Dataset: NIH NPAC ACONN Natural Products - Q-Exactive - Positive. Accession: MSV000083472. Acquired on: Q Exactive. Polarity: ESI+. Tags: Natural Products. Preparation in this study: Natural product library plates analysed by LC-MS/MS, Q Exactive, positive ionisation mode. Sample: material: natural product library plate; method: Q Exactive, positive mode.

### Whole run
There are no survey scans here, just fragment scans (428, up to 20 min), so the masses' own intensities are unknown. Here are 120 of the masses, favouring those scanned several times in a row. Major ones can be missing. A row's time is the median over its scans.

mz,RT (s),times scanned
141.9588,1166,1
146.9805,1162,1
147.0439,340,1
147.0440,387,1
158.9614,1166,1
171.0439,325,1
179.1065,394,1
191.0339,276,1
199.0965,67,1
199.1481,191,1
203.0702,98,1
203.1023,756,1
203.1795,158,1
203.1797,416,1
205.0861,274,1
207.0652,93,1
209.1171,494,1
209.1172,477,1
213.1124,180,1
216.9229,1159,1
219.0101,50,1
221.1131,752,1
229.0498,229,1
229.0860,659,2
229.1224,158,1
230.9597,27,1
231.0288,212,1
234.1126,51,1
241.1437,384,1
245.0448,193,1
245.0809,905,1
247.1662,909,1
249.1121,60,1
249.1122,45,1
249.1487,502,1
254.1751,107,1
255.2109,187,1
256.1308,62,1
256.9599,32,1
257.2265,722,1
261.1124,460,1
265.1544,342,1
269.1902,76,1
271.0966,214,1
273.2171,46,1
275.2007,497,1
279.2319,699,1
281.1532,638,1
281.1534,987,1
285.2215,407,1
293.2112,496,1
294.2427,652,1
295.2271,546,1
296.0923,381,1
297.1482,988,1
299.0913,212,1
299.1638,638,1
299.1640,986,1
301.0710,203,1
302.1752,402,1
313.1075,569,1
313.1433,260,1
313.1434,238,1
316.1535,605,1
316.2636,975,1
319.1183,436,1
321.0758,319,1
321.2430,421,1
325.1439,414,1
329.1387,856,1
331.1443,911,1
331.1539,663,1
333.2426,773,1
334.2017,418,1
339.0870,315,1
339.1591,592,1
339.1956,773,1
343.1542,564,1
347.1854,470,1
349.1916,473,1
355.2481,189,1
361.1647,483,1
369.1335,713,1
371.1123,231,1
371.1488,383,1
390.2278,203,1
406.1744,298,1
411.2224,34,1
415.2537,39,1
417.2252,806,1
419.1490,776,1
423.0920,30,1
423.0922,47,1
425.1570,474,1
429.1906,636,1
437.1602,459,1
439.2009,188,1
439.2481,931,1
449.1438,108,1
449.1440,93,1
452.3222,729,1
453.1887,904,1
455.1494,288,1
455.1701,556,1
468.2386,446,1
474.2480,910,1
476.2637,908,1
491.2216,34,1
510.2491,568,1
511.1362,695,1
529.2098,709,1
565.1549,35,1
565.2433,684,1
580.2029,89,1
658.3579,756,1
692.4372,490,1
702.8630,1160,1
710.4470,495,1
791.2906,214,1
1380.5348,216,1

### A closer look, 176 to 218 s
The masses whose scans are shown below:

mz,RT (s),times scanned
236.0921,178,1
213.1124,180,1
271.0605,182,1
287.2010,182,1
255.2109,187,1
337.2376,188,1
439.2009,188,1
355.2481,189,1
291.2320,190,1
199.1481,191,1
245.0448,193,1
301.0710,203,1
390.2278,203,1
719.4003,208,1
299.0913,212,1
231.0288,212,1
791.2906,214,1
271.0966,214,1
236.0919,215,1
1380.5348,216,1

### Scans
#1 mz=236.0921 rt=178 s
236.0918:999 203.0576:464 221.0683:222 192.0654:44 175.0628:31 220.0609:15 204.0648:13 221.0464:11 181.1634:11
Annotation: Ion C12H14NO4+, likely [M+H]+ of C12H13NO4; structure open.
Annotated peaks: 192.0654 C10H10NO3+ (loss of C2H4O); 203.0576 C11H9NO3+•; 221.0683 C11H11NO4+•; 236.0918 precursor
Candidates for C12H13NO4 [M+H]+, with the chance of each: Cherianoine, COc1cc2ccn(C)c(=O)c2c(OC)c1O (0.06); 6,7,8-trimethoxy-2H-isoquinolin-1-one, COc1cc2cc[nH]c(=O)c2c(OC)c1OC (0.04); 4,7,8-trimethoxy-2-quinolone, COc1ccc2c(OC)cc(=O)[nH]c2c1OC (0.03); 3,4,8-trimethoxy-1H-quinolin-2-one, COc1c(OC)c2cccc(OC)c2[nH]c1=O (0.03); other (0.84)

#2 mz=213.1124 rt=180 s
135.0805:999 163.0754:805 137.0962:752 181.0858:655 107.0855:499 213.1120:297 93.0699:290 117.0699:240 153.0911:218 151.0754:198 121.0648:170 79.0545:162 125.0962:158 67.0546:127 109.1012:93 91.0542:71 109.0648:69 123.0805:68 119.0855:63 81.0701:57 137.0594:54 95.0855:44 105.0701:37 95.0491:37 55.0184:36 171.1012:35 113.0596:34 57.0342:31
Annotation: Ion formula C11H17O4+; adduct and structure open.
Annotated peaks: 67.0546 C5H7+; 79.0545 C6H7+; 81.0701 C6H9+; 91.0542 C7H7+; 93.0699 C7H9+; 95.0855 C7H11+; 107.0855 C8H11+; 109.0648 C7H9O+; 109.1012 C8H13+; 117.0699 C9H9+; 119.0855 C9H11+ (loss of C2H6O4); 121.0648 C8H9O+ (loss of C3H8O3); 123.0805 C8H11O+ (loss of C3H6O3); 125.0962 C8H13O+ (loss of C3H4O3); 135.0805 C9H11O+ (loss of C2H6O3); 137.0594 C8H9O2+ (loss of C3H8O2); 137.0962 C9H13O+ (loss of C2H4O3); 151.0754 C9H11O2+ (loss of C2H6O2); 153.0911 C9H13O2+ (loss of C2H4O2); 163.0754 C10H11O2+; 181.0858 C10H13O3+ (loss of CH4O); 213.1120 precursor

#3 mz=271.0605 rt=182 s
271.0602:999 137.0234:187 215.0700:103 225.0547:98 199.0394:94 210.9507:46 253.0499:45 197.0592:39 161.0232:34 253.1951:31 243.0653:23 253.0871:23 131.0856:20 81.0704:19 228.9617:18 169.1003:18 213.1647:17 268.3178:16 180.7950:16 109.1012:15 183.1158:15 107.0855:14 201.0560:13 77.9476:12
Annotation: Ion formula C15H11O5+; adduct and structure open. Class: Isoflavonoids.
Annotated peaks: 137.0234 C7H5O3+; 161.0232 C9H5O3+; 197.0592 C13H9O2+ (loss of C2H2O3); 199.0394 C12H7O3+ (loss of C3H4O2); 215.0700 C13H11O3+ (loss of C2O2); 225.0547 C14H9O3+ (loss of CH2O2); 243.0653 C14H11O4+ (loss of CO); 253.0499 C15H9O4+ (loss of H2O); 271.0602 precursor

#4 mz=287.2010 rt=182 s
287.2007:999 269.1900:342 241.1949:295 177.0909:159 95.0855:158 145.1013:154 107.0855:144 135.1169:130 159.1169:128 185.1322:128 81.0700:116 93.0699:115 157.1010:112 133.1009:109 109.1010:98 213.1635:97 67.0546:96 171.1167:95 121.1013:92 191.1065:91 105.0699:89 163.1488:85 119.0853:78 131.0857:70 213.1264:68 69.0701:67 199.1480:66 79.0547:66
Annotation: Ion formula C19H27O2+; adduct and structure open.
Annotated peaks: 67.0546 C5H7+; 69.0701 C5H9+; 79.0547 C6H7+; 81.0700 C6H9+; 93.0699 C7H9+; 95.0855 C7H11+; 105.0699 C8H9+; 107.0855 C8H11+; 109.1010 C8H13+; 119.0853 C9H11+; 121.1013 C9H13+; 131.0857 C10H11+; 133.1009 C10H13+; 135.1169 C10H15+; 145.1013 C11H13+; 157.1010 C12H13+; 159.1169 C12H15+; 163.1488 C12H19+; 171.1167 C13H15+; 177.0909 C11H13O2+; 185.1322 C14H17+; 191.1065 C12H15O2+ (loss of C7H12); 199.1480 C15H19+ (loss of C4H8O2); 213.1635 C16H21+ (loss of C3H6O2); 241.1949 C18H25+ (loss of CH2O2); 269.1900 C19H25O+ (loss of H2O); 287.2007 precursor

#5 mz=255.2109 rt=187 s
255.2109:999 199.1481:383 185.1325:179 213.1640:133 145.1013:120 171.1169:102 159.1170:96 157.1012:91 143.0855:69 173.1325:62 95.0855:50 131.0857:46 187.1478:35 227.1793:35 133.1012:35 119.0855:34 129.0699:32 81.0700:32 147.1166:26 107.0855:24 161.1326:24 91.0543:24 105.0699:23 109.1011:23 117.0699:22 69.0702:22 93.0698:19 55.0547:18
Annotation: Ion formula C19H27+; adduct and structure open.
Annotated peaks: 55.0547 C4H7+; 69.0702 C5H9+; 81.0700 C6H9+; 91.0543 C7H7+; 93.0698 C7H9+; 95.0855 C7H11+; 105.0699 C8H9+; 107.0855 C8H11+; 109.1011 C8H13+; 117.0699 C9H9+; 119.0855 C9H11+; 129.0699 C10H9+; 131.0857 C10H11+; 133.1012 C10H13+; 143.0855 C11H11+; 145.1013 C11H13+; 147.1166 C11H15+; 157.1012 C12H13+ (loss of C7H14); 159.1170 C12H15+ (loss of C7H12); 161.1326 C12H17+ (loss of C7H10); 171.1169 C13H15+ (loss of C6H12); 173.1325 C13H17+ (loss of C6H10); 185.1325 C14H17+ (loss of C5H10); 187.1478 C14H19+ (loss of C5H8); 199.1481 C15H19+ (loss of C4H8); 213.1640 C16H21+ (loss of C3H6); 227.1793 C17H23+ (loss of C2H4); 255.2109 precursor

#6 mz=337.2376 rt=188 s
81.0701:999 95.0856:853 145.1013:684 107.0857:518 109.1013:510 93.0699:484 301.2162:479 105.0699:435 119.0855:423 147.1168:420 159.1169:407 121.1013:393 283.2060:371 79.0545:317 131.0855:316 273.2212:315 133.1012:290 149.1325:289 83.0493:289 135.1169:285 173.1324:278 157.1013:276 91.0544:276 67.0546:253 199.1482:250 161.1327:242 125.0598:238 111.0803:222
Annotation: Ion formula C20H33O4+; adduct and structure open. Class: Prenol lipids.
Annotated peaks: 67.0546 C5H7+; 79.0545 C6H7+; 81.0701 C6H9+; 83.0493 C5H7O+; 91.0544 C7H7+; 93.0699 C7H9+; 95.0856 C7H11+; 105.0699 C8H9+; 107.0857 C8H11+; 109.1013 C8H13+; 111.0803 C7H11O+; 119.0855 C9H11+; 121.1013 C9H13+; 125.0598 C7H9O2+; 131.0855 C10H11+; 133.1012 C10H13+; 135.1169 C10H15+; 145.1013 C11H13+; 147.1168 C11H15+; 149.1325 C11H17+; 157.1013 C12H13+; 159.1169 C12H15+; 161.1327 C12H17+; 173.1324 C13H17+; 273.2212 C19H29O+ (loss of CH2O2 + H2O); 283.2060 C20H27O+ (loss of 3 H2O); 301.2162 C20H29O2+ (loss of 2 H2O)

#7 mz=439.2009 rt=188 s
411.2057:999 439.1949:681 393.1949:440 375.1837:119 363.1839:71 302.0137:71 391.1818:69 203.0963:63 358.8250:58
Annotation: Mass differences fit CO to 411.2057, CH2O2 to 393.1949, CH2O2 + H2O to 375.1837. Candidate ion formulas, none certain: C19H37O7P2+ 0.37; C24H33NaO4P+ 0.10. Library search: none.

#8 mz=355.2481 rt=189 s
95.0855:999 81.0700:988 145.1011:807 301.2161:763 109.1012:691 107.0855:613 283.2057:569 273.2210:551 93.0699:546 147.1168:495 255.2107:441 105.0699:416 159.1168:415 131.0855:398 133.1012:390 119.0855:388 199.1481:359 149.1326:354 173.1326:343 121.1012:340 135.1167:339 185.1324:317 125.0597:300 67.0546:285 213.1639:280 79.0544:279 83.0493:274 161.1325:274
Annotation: Ion formula C20H35O5+; adduct and structure open. Another ion of the same compound would help confirm this.
Annotated peaks: 67.0546 C5H7+; 79.0544 C6H7+; 81.0700 C6H9+; 83.0493 C5H7O+; 93.0699 C7H9+; 95.0855 C7H11+; 105.0699 C8H9+; 107.0855 C8H11+; 109.1012 C8H13+; 119.0855 C9H11+; 121.1012 C9H13+; 125.0597 C7H9O2+; 131.0855 C10H11+; 133.1012 C10H13+; 135.1167 C10H15+; 145.1011 C11H13+; 147.1168 C11H15+; 149.1326 C11H17+; 159.1168 C12H15+; 161.1325 C12H17+; 173.1326 C13H17+; 185.1324 C14H17+; 255.2107 C19H27+; 273.2210 C19H29O+; 283.2057 C20H27O+; 301.2161 C20H29O2+ (loss of 3 H2O)

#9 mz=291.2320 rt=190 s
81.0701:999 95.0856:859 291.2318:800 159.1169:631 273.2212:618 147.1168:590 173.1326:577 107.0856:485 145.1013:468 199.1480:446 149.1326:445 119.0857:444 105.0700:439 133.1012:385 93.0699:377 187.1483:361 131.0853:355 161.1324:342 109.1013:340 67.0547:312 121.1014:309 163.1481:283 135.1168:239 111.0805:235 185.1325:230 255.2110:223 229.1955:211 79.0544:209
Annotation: Ion C19H31O2+, likely [M+H]+ of C19H30O2; structure open.
Annotated peaks: 67.0547 C5H7+; 79.0544 C6H7+; 81.0701 C6H9+; 93.0699 C7H9+; 95.0856 C7H11+; 105.0700 C8H9+; 107.0856 C8H11+; 109.1013 C8H13+; 111.0805 C7H11O+; 119.0857 C9H11+; 121.1014 C9H13+; 131.0853 C10H11+; 133.1012 C10H13+; 135.1168 C10H15+; 145.1013 C11H13+; 147.1168 C11H15+; 149.1326 C11H17+; 159.1169 C12H15+; 161.1324 C12H17+; 163.1481 C12H19+; 173.1326 C13H17+; 187.1483 C14H19+; 229.1955 C17H25+ (loss of C2H6O2); 255.2110 C19H27+ (loss of 2 H2O); 273.2212 C19H29O+ (loss of H2O); 291.2318 precursor

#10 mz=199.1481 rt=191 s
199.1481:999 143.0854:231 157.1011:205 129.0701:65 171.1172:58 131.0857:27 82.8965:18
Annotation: Ion formula C15H19+; adduct and structure open.
Annotated peaks: 129.0701 C10H9+ (loss of C5H10); 131.0857 C10H11+ (loss of C5H8); 143.0854 C11H11+ (loss of C4H8); 157.1011 C12H13+ (loss of C3H6); 171.1172 C13H15+ (loss of C2H4); 199.1481 precursor

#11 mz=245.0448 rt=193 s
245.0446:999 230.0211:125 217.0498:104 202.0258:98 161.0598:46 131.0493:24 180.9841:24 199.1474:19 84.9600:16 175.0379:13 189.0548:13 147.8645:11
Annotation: Ion C13H9O5+, likely [M+H]+ of C13H8O5; structure open. Class: Coumarins and derivatives.
Annotated peaks: 131.0493 C9H7O+; 161.0598 C10H9O2+ (loss of C3O3); 189.0548 C11H9O3+ (loss of C2O2); 202.0258 C11H6O4+•; 217.0498 C12H9O4+ (loss of CO); 245.0446 precursor
Candidates for C13H8O5 [M+H]+, with the chance of each: 6-methoxypyrano[2,3-f]chromene-2,8-dione, COc1cc2ccc(=O)oc2c2ccc(=O)oc12 (0.43); 4-methoxy-5-oxofuro[3,2-g]chromene-7-carbaldehyde, COc1c2ccoc2cc2oc(C=O)cc(=O)c12 (0.19); other (0.38)

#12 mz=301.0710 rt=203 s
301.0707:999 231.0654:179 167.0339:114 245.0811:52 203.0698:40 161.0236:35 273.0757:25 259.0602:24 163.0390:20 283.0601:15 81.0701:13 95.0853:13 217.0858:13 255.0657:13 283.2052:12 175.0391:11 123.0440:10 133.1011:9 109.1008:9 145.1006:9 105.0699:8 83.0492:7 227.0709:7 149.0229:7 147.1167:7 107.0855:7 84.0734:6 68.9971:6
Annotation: Ion formula C16H13O6+; adduct and structure open.
Annotated peaks: 83.0492 C5H7O+; 105.0699 C8H9+; 123.0440 C7H7O2+; 161.0236 C9H5O3+; 163.0390 C9H7O3+; 167.0339 C8H7O4+; 175.0391 C10H7O3+; 203.0698 C12H11O3+ (loss of C4H2O3); 217.0858 C13H13O3+ (loss of C3O3); 227.0709 C14H11O3+ (loss of C2H2O3); 231.0654 C13H11O4+ (loss of C3H2O2); 245.0811 C14H13O4+ (loss of C2O2); 255.0657 C15H11O4+ (loss of CH2O2); 259.0602 C14H11O5+ (loss of C2H2O); 273.0757 C15H13O5+ (loss of CO); 283.0601 C16H11O5+ (loss of H2O); 301.0707 precursor

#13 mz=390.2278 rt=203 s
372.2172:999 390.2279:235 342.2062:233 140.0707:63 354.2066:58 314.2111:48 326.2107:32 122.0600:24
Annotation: Ion formula C22H32NO5+; adduct and structure open.
Annotated peaks: 140.0707 C7H10NO2+; 314.2111 C20H28NO2+ (loss of C2H4O3); 342.2062 C21H28NO3+ (loss of CH4O2); 354.2066 C22H28NO3+ (loss of 2 H2O); 372.2172 C22H30NO4+ (loss of H2O); 390.2279 precursor

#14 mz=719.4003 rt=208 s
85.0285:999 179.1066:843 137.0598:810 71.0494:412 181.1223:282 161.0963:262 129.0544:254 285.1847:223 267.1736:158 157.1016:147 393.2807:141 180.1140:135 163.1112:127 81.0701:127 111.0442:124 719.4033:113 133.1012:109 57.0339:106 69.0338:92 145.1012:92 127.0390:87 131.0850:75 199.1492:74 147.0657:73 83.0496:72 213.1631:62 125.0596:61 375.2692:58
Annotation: Candidate ion formulas, none certain: C39H59O12+ 0.82. Top candidate: [M+H]+ of C39H58O12. Assuming C39H59O12+: peaks explained: 375.2692 C27H35O+, 285.1847 C19H25O2+, 267.1736 C19H23O+, 213.1631 C16H21+, 181.1223 C11H17O2+, 179.1066 C11H15O2+, 163.1112 C11H15O+, 161.0963 C11H13O+, 157.1016 C12H13+, 147.0657 C6H11O4+, 145.1012 C11H13+, 137.0598 C8H9O2+, 133.1012 C10H13+, 131.0850 C10H11+, 129.0544 C6H9O3+, 127.0390 C6H7O3+, 125.0596 C7H9O2+, 111.0442 C6H7O2+, 85.0285 C4H5O2+, 83.0496 C5H7O+, 81.0701 C6H9+, 71.0494 C4H7O+, 69.0338 C4H5O+, 57.0339 C3H5O+. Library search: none.

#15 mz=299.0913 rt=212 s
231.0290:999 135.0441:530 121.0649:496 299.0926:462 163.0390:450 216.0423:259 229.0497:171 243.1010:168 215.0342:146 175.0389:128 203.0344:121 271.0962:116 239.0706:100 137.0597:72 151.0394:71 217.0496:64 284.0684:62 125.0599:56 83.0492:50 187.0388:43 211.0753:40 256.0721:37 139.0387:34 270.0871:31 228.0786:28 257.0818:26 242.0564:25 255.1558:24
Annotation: Ion formula C17H15O5+; adduct and structure open.
Annotated peaks: 83.0492 C5H7O+; 121.0649 C8H9O+; 125.0599 C7H9O2+; 135.0441 C8H7O2+; 137.0597 C8H9O2+; 151.0394 C8H7O3+; 163.0390 C9H7O3+; 175.0389 C10H7O3+; 187.0388 C11H7O3+; 203.0344 C11H7O4+ (loss of C6H8O); 215.0342 C12H7O4+ (loss of C5H8O); 216.0423 C12H8O4+•; 217.0496 C12H9O4+ (loss of C5H6O); 229.0497 C13H9O4+ (loss of C4H6O); 231.0290 C12H7O5+ (loss of C5H8); 239.0706 C15H11O3+ (loss of C2H4O2); 243.1010 C15H15O3+ (loss of C2O2); 271.0962 C16H15O4+ (loss of CO); 299.0926 precursor

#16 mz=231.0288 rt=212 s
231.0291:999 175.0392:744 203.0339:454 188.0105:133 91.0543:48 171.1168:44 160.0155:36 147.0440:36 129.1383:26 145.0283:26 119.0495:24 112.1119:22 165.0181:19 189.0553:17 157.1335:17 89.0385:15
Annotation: Ion formula C12H7O5+; adduct and structure open.
Annotated peaks: 147.0440 C9H7O2+ (loss of C3O3); 175.0392 C10H7O3+ (loss of C2O2); 203.0339 C11H7O4+ (loss of CO); 231.0291 precursor

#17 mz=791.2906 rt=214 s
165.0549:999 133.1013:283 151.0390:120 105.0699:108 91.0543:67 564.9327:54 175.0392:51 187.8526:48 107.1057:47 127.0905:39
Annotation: Fragments with one fitting formula: 133.1013 C10H13+, 105.0699 C8H9+, 91.0543 C7H7+. Formula: undetermined. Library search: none.

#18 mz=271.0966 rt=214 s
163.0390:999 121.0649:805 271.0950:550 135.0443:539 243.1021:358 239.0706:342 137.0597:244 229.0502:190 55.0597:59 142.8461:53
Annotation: Ion formula C16H15O4+; adduct and structure open.
Annotated peaks: 121.0649 C8H9O+; 135.0443 C8H7O2+; 137.0597 C8H9O2+; 163.0390 C9H7O3+; 229.0502 C13H9O4+ (loss of C3H6); 239.0706 C15H11O3+ (loss of CH4O); 243.1021 C15H15O3+ (loss of CO); 271.0950 precursor
Candidates for C16H14O4 [M+H]+, with the chance of each: sativanone, COc1ccc(C2COc3cc(O)ccc3C2=O)cc1 (0.10); other (0.90)

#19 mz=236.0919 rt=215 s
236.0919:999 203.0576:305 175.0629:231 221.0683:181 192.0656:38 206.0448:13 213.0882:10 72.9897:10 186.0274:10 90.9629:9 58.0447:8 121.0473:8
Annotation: Ion C12H14NO4+, likely [M+H]+ of C12H13NO4; structure open.
Annotated peaks: 175.0629 C10H9NO2+•; 192.0656 C10H10NO3+ (loss of C2H4O); 203.0576 C11H9NO3+•; 206.0448 C10H8NO4+ (loss of C2H6); 221.0683 C11H11NO4+•; 236.0919 precursor
Candidates for C12H13NO4 [M+H]+, with the chance of each: Cherianoine, COc1cc2ccn(C)c(=O)c2c(OC)c1O (0.06); 6,7,8-trimethoxy-2H-isoquinolin-1-one, COc1cc2cc[nH]c(=O)c2c(OC)c1OC (0.04); 4,7,8-trimethoxy-2-quinolone, COc1ccc2c(OC)cc(=O)[nH]c2c1OC (0.03); 3,4,8-trimethoxy-1H-quinolin-2-one, COc1c(OC)c2cccc(OC)c2[nH]c1=O (0.03); other (0.84)

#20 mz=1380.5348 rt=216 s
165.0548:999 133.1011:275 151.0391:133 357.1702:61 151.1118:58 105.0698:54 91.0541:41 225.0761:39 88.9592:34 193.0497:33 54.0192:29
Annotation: Fragments with one fitting formula: 151.1118 C10H15O+, 133.1011 C10H13+, 105.0698 C8H9+. Formula: undetermined. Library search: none.

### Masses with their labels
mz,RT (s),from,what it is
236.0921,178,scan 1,probably C12H13NO4 [M+H]+
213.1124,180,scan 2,C11H17O4+
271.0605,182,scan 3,C15H11O5+
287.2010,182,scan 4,C19H27O2+
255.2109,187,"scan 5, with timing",probably [M+H-2H2O]+ of the molecule that gives 291.2320 (C19H30O2)
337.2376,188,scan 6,C20H33O4+
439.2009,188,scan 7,not assigned
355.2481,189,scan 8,probably C20H35O5+
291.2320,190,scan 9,probably C19H30O2 [M+H]+
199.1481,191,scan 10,C15H19+
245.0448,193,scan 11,probably C13H8O5 [M+H]+
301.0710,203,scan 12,C16H13O6+
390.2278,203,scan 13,C22H32NO5+
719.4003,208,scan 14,not assigned
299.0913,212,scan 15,C17H15O5+
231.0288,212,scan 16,C12H7O5+
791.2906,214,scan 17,not assigned
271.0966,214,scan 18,C16H15O4+
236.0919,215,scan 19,probably C12H13NO4 [M+H]+
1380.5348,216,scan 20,not assigned

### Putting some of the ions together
- At 190 s, 2 masses probably come from one molecule, C19H30O2: 291.2320 [M+H]+ and 255.2109 [M+H-2H2O]+.